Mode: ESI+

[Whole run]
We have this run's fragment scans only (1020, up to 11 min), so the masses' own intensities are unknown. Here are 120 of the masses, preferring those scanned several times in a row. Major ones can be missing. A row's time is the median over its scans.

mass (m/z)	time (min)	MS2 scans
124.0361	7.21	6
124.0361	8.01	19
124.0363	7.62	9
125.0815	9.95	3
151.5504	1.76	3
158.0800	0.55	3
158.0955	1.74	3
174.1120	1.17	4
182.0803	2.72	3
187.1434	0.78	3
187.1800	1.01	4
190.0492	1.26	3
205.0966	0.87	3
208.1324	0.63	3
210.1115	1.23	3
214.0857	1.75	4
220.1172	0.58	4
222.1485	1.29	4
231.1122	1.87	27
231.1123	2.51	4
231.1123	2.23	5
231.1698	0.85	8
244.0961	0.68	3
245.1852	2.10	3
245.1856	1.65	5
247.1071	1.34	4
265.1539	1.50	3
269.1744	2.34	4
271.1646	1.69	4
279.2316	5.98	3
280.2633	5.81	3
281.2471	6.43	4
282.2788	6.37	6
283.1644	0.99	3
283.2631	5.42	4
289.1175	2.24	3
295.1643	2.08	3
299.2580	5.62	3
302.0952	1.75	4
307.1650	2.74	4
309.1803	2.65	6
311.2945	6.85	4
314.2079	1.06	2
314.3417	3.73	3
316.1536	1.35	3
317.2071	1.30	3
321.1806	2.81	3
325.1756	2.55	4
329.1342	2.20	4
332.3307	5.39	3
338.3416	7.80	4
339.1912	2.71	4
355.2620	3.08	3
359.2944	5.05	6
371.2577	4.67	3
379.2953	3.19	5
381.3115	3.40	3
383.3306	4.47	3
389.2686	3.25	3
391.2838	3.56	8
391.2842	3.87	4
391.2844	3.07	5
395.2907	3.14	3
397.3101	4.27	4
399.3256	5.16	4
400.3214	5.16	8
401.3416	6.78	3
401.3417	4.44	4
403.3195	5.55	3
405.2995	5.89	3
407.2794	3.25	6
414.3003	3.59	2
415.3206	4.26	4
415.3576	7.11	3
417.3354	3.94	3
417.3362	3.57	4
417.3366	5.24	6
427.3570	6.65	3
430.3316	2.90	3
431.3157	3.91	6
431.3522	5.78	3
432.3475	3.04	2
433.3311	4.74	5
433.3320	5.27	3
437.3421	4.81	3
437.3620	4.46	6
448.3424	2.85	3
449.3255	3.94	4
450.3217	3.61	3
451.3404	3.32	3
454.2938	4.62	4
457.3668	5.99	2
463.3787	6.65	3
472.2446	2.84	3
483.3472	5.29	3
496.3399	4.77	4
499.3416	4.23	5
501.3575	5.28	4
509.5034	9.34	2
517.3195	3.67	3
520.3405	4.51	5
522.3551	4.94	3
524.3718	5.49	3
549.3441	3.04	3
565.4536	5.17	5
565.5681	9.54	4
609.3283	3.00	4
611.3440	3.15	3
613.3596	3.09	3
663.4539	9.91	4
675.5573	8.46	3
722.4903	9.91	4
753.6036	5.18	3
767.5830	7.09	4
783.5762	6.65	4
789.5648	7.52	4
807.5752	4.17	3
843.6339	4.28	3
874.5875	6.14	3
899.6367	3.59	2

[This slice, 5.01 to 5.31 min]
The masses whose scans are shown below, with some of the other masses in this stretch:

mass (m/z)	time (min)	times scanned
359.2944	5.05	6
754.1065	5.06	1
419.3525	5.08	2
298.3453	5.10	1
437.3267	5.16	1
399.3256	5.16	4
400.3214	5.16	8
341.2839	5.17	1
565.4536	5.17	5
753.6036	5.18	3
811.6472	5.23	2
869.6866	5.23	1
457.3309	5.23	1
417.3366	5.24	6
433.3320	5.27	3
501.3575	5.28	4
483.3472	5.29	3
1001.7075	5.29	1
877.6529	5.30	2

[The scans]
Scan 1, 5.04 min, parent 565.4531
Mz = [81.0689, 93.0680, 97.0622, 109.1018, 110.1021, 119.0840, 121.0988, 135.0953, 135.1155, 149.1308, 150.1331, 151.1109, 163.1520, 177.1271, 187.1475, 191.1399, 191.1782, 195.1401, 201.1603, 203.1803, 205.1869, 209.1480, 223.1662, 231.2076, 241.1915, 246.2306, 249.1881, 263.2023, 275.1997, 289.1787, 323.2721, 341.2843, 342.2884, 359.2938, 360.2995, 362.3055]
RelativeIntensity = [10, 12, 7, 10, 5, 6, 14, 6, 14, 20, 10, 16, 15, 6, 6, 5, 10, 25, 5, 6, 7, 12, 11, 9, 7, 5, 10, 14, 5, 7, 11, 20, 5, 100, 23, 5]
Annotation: By mass alone: 135.1155 C10H15+, 81.0689 C6H9+.

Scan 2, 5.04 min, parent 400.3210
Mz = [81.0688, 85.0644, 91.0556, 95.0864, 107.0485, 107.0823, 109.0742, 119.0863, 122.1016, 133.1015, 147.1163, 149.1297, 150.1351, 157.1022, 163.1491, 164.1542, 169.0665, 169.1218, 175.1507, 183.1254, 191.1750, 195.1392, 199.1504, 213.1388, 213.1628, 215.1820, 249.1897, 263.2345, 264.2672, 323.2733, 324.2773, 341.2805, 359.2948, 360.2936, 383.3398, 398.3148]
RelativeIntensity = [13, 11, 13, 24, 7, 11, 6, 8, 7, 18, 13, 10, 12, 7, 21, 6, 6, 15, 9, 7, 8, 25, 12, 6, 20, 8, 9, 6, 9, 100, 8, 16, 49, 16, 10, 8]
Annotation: Best ion formula, uncertain: C26H42NO2+. (p = 0.80).
Annotated peaks: 81.0688 C6H9+ | 85.0644 C5H9O+ | 107.0485 C7H7O+ | 133.1015 C10H13+ | 147.1163 C11H15+ | 169.1218 C10H17O2+ | 213.1628 C16H21+ loss of C10H21NO2 | 263.2345 C18H31O+ loss of C8H11NO | 264.2672 C18H34N+ loss of C8H8O2 | 323.2733 C24H35+ loss of C2H7NO2 | 359.2948 C24H39O2+ loss of C2H3N

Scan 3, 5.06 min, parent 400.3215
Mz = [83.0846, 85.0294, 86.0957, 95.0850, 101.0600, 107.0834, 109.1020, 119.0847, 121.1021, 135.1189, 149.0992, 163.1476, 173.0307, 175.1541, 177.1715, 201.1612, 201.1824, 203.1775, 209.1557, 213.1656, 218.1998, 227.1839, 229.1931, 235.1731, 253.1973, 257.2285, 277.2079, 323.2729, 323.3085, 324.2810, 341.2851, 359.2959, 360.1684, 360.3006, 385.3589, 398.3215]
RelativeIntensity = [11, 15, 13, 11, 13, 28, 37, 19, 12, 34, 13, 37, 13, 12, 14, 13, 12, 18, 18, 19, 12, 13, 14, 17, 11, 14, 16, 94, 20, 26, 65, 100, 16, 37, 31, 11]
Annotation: By mass alone: 163.1476 C12H19+, 119.0847 C9H11+, 101.0600 C5H9O2+, 95.0850 C7H11+, 86.0957 C5H12N+, 83.0846 C6H11+.

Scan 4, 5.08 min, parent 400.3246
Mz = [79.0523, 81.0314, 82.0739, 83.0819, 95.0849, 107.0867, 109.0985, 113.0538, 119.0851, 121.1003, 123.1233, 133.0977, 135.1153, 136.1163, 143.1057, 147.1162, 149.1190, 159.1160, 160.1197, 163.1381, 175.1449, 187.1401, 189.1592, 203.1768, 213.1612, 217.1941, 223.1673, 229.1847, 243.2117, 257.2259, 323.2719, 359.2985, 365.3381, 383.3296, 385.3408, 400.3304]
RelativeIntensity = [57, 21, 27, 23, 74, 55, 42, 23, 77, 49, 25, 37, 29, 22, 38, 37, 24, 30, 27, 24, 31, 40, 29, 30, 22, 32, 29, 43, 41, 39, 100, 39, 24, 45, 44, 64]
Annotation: By mass alone: 159.1160 C12H15+, 147.1162 C11H15+, 121.1003 C9H13+, 119.0851 C9H11+, 95.0849 C7H11+.

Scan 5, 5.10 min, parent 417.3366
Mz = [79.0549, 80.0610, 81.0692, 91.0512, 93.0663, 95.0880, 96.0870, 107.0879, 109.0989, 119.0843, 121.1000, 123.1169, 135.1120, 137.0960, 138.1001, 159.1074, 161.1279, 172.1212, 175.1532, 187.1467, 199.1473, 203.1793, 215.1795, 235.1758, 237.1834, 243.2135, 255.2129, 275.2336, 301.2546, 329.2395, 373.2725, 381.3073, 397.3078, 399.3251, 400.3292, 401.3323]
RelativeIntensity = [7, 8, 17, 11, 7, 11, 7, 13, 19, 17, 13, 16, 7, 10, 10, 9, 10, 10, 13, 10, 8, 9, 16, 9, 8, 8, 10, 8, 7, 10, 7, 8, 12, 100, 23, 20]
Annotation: The ion is C27H45O3+. (p = 1.00). Likely class: Steroids and steroid derivatives.
Annotated peaks: 79.0549 C6H7+ | 81.0692 C6H9+ | 119.0843 C9H11+ | 121.1000 C9H13+ | 123.1169 C9H15+ | 137.0960 C9H13O+ | 187.1467 C14H19+ | 199.1473 C15H19+ | 203.1793 C15H23+ | 215.1795 C16H23+ | 237.1834 C15H25O2+ loss of C12H20O | 373.2725 C24H37O3+ loss of C3H8 | 399.3251 C27H43O2+ loss of H2O

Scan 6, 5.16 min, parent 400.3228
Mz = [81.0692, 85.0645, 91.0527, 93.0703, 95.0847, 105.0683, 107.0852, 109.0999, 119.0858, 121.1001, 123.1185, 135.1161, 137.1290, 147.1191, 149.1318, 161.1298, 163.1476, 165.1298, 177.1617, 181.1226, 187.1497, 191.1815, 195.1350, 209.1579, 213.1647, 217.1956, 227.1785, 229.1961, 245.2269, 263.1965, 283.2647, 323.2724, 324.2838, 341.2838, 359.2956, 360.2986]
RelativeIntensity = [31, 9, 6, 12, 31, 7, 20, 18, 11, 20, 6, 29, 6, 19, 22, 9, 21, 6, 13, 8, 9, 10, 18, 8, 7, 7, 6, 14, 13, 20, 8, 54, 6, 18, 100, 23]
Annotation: The ion is C26H42NO2+. (p = 0.97). Likely class: Steroids and steroid derivatives.
Annotated peaks: 81.0692 C6H9+ | 85.0645 C5H9O+ | 93.0703 C7H9+ | 95.0847 C7H11+ | 107.0852 C8H11+ | 109.0999 C8H13+ | 119.0858 C9H11+ | 121.1001 C9H13+ | 135.1161 C10H15+ | 149.1318 C11H17+ | 163.1476 C12H19+ | 181.1226 C11H17O2+ | 227.1785 C17H23+ loss of C9H19NO2 | 245.2269 C18H29+ loss of C8H13NO2 | 323.2724 C24H35+ loss of C2H7NO2 | 341.2838 C24H37O+ loss of C2H5NO

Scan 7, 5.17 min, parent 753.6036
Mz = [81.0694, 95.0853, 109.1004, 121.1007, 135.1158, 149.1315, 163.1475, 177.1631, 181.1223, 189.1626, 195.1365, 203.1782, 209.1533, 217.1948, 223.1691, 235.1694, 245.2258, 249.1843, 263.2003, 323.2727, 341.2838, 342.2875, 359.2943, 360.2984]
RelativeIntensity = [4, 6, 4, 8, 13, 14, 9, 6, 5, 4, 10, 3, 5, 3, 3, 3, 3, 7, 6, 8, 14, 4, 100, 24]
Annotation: The ion is C48H81O6+. (p = 1.00). Likely class: Steroids and steroid derivatives.
Annotated peaks: 81.0694 C6H9+ | 95.0853 C7H11+ | 121.1007 C9H13+ | 135.1158 C10H15+ | 149.1315 C11H17+ | 163.1475 C12H19+ | 177.1631 C13H21+ | 181.1223 C11H17O2+ | 189.1626 C14H21+ | 195.1365 C12H19O2+ | 209.1533 C13H21O2+ | 249.1843 C16H25O2+ | 263.2003 C17H27O2+ | 323.2727 C24H35+ | 341.2838 C24H37O+ | 359.2943 C24H39O2+

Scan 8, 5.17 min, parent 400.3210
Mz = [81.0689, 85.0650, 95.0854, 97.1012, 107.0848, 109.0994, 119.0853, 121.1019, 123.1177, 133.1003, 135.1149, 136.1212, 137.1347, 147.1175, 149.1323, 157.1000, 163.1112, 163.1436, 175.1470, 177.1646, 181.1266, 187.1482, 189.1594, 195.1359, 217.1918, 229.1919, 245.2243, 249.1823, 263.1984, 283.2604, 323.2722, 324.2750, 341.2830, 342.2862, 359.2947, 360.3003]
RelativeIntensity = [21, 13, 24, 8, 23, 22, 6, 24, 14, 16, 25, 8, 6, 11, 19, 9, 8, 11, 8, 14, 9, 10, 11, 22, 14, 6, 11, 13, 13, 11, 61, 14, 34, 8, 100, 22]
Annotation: The ion is C26H42NO2+. (p = 0.97). Likely class: Steroids and steroid derivatives.
Annotated peaks: 81.0689 C6H9+ | 85.0650 C5H9O+ | 95.0854 C7H11+ | 97.1012 C7H13+ | 107.0848 C8H11+ | 119.0853 C9H11+ | 133.1003 C10H13+ | 149.1323 C11H17+ | 157.1000 C12H13+ | 163.1112 C11H15O+ | 175.1470 C13H19+ | 187.1482 C14H19+ | 245.2243 C18H29+ loss of C8H13NO2 | 263.1984 C17H27O2+ loss of C9H15N | 323.2722 C24H35+ loss of C2H7NO2 | 341.2830 C24H37O+ loss of C2H5NO | 359.2947 C24H39O2+ loss of C2H3N

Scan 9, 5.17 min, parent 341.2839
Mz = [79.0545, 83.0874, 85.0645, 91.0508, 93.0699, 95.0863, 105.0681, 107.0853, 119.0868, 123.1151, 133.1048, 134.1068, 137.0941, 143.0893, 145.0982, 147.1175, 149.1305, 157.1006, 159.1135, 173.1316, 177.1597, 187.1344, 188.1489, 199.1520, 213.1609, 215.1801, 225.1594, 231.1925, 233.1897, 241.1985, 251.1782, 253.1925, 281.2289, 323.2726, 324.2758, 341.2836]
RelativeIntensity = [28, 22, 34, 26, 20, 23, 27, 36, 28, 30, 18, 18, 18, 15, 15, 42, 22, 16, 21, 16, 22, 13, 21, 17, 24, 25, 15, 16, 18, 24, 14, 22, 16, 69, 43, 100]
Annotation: The ion is C24H37O+. Much of the strong signal is not assigned to this ion.

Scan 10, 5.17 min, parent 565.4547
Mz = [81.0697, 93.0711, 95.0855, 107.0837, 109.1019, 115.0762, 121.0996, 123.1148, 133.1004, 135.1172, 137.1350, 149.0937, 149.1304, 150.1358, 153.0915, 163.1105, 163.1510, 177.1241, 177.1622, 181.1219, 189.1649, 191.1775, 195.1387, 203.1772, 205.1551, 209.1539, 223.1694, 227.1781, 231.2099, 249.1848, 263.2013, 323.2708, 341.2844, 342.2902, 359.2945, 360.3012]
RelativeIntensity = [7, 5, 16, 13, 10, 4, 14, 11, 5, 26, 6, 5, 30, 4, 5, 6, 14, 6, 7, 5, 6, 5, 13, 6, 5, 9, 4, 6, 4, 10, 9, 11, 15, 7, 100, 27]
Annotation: By mass alone: 135.1172 C10H15+, 95.0855 C7H11+, 81.0697 C6H9+.

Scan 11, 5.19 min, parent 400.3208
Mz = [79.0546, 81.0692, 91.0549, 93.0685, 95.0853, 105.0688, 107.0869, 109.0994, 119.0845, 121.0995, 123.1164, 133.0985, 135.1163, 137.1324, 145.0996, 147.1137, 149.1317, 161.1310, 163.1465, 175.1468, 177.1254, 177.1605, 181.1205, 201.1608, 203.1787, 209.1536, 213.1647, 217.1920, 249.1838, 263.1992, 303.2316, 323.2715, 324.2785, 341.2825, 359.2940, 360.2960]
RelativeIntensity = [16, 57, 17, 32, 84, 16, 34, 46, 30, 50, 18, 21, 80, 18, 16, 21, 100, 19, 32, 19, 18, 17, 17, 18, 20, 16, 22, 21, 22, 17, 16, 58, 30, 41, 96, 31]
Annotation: The ion is C26H42NO2+. (p = 0.97). Likely class: Steroids and steroid derivatives.
Annotated peaks: 79.0546 C6H7+ | 81.0692 C6H9+ | 91.0549 C7H7+ | 95.0853 C7H11+ | 105.0688 C8H9+ | 119.0845 C9H11+ | 123.1164 C9H15+ | 135.1163 C10H15+ | 137.1324 C10H17+ | 149.1317 C11H17+ | 161.1310 C12H17+ | 175.1468 C13H19+ | 203.1787 C15H23+ loss of C11H19NO2 | 209.1536 C13H21O2+ loss of C13H21N | 249.1838 C16H25O2+ loss of C10H17N | 263.1992 C17H27O2+ loss of C9H15N | 303.2316 C20H31O2+ loss of C6H11N | 323.2715 C24H35+ loss of C2H7NO2 | 324.2785 C24H36+• | 341.2825 C24H37O+ loss of C2H5NO | 359.2940 C24H39O2+ loss of C2H3N

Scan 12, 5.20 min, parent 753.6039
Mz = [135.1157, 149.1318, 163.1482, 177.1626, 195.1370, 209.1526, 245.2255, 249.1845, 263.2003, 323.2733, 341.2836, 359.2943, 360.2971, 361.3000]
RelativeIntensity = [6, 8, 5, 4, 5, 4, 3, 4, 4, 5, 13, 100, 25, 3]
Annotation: The ion is C48H81O6+. (p = 1.00). Likely class: Steroids and steroid derivatives.
Annotated peaks: 135.1157 C10H15+ | 149.1318 C11H17+ | 163.1482 C12H19+ | 195.1370 C12H19O2+ | 209.1526 C13H21O2+ | 323.2733 C24H35+ | 341.2836 C24H37O+ | 359.2943 C24H39O2+

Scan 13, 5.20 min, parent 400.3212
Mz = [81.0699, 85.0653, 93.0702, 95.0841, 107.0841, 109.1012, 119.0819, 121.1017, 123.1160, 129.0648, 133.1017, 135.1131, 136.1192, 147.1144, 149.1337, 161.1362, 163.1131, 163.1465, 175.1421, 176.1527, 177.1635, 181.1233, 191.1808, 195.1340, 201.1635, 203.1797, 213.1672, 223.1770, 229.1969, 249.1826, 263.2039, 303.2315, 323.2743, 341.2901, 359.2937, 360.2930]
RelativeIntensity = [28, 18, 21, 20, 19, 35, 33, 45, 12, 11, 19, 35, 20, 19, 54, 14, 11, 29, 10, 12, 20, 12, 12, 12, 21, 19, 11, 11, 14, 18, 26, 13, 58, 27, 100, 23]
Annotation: Best ion formula, uncertain: C26H42NO2+. This scan alone may not settle the call.

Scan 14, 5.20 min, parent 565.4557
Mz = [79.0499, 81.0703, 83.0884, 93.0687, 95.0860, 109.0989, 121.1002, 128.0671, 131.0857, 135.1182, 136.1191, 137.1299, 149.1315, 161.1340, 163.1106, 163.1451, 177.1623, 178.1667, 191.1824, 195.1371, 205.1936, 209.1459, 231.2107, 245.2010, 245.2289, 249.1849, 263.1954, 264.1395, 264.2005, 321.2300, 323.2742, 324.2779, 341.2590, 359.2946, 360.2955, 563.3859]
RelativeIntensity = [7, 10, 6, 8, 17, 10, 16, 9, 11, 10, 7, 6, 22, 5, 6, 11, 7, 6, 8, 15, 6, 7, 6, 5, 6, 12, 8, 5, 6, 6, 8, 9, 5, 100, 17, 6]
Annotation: By mass alone: 149.1315 C11H17+, 131.0857 C10H11+, 121.1002 C9H13+, 95.0860 C7H11+, 93.0687 C7H9+, 81.0703 C6H9+.

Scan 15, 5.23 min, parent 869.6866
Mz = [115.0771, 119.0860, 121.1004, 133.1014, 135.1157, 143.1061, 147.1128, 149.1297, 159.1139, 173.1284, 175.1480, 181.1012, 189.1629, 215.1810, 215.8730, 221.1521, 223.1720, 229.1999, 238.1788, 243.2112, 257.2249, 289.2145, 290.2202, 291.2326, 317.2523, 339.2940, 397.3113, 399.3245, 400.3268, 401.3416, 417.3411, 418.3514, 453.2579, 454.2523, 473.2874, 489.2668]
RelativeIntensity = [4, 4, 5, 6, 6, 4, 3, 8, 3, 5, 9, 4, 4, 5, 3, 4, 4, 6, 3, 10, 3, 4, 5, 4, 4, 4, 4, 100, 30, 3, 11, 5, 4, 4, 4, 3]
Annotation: Best ion formula, uncertain: C54H93O8+. (p = 0.53).
Annotated peaks: 119.0860 C9H11+ | 121.1004 C9H13+ | 133.1014 C10H13+ | 135.1157 C10H15+ | 175.1480 C13H19+ | 189.1629 C14H21+ | 221.1521 C14H21O2+ | 243.2112 C18H27+ | 399.3245 C27H43O2+ | 473.2874 C28H41O6+

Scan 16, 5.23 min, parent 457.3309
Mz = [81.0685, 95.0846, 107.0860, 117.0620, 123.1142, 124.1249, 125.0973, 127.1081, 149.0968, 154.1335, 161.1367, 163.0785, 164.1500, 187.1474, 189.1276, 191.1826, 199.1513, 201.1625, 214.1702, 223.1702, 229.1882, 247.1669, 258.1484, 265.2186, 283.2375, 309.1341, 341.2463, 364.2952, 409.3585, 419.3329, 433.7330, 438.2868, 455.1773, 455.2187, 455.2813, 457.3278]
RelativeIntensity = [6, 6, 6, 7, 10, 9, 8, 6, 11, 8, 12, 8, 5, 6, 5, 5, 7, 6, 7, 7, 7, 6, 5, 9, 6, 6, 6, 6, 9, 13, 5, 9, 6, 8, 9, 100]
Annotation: Best ion formula, uncertain: C29H45O4+.

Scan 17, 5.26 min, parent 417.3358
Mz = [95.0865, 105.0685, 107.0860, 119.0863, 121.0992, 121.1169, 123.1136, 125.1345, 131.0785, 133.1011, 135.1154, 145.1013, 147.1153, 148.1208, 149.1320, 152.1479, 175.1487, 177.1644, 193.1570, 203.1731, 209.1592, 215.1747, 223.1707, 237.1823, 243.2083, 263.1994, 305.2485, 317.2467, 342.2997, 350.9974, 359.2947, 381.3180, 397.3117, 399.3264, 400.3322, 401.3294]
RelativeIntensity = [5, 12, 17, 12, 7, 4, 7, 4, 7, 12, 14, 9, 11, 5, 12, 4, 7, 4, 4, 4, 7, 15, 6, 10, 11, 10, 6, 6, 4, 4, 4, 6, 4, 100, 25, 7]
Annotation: The ion is C27H45O3+. (p = 1.00). Likely class: Steroids and steroid derivatives.
Structure candidates for C27H44O3 [M+H]+, most likely first: Secalciferol, C=C1CCC(O)CC1=CC=C1CCCC2(C)C1CCC2C(C)CCC(O)C(C)(C)O, p=25% | 3-hydroxy-5-cholestenoic acid, CC(CCCC(C)C1CCC2C3CC=C4CC(O)CCC4(C)C3CCC12C)C(=O)O, p=14% | Tacalcitol, C=C1C(=CC=C2CCCC3(C)C2CCC3C(C)CCC(O)C(C)C)CC(O)CC1O, p=10% | other, p=51%
Annotated peaks: 105.0685 C8H9+ | 107.0860 C8H11+ | 133.1011 C10H13+ | 135.1154 C10H15+ | 145.1013 C11H13+ | 149.1320 C11H17+ | 193.1570 C13H21O+ | 263.1994 C17H27O2+ loss of C10H18O | 317.2467 C21H33O2+ loss of C6H12O | 359.2947 C24H39O2+ loss of C3H6O | 399.3264 C27H43O2+ loss of H2O

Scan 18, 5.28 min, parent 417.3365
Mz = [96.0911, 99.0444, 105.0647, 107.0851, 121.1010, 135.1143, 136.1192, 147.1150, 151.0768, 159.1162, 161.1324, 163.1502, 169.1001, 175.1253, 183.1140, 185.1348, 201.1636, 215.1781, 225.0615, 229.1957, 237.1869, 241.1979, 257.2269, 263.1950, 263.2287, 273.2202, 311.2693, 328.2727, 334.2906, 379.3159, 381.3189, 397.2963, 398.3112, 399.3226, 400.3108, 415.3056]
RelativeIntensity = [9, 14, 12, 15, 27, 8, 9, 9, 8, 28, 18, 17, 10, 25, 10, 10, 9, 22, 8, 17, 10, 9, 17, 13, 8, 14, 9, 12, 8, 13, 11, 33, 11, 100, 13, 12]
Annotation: The ion is C27H45O3+. (p = 1.00). Likely class: Steroids and steroid derivatives.
Structure candidates for C27H44O3 [M+H]+, most likely first: Calcitriol, C=C1C(=CC=C2CCCC3(C)C2CCC3C(C)CCCC(C)(C)O)CC(O)CC1O, p=25% | 3-hydroxy-5-cholestenoic acid, CC(CCCC(C)C1CCC2C3CC=C4CC(O)CCC4(C)C3CCC12C)C(=O)O, p=5% | 3alpha-hydroxy-5alpha-cholest-7-en-26-oic acid, CC(CCCC(C)C1CCC2C3=CCC4CC(O)CCC4(C)C3CCC21C)C(=O)O, p=3% | other, p=67%
Annotated peaks: 99.0444 C5H7O2+ | 107.0851 C8H11+ | 121.1010 C9H13+ | 159.1162 C12H15+ | 161.1324 C12H17+ | 169.1001 C13H13+ | 201.1636 C15H21+ | 215.1781 C16H23+ | 257.2269 C19H29+ loss of C8H16O3 | 273.2202 C19H29O+ loss of C8H16O2 | 399.3226 C27H43O2+ loss of H2O

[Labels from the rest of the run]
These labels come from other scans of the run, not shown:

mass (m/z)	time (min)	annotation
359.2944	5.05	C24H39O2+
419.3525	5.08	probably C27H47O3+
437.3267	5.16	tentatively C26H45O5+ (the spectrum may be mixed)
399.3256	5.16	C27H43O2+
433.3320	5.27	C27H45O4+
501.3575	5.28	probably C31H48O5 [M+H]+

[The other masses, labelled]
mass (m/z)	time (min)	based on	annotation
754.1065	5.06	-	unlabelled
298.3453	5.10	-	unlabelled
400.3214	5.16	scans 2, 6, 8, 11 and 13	tentatively C26H42NO2+
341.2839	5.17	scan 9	probably C24H37O+ (the spectrum may be mixed)
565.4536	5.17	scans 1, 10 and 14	unlabelled
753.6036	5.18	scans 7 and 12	C48H81O6+
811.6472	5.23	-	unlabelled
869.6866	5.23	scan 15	tentatively C54H93O8+
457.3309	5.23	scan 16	tentatively C29H45O4+
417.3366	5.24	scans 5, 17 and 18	C27H45O3+
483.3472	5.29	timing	probably [M+H-H2O]+ of the molecule that gives 501.3575 (C31H48O5)
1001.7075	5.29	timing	probably [2M+H]+ of the molecule that gives 501.3575 (C31H48O5)
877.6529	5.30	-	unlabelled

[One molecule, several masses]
- At 5.28 min, 3 masses probably come from one molecule, C31H48O5: 501.3575 [M+H]+, 483.3472 [M+H-H2O]+ and 1001.7075 [2M+H]+.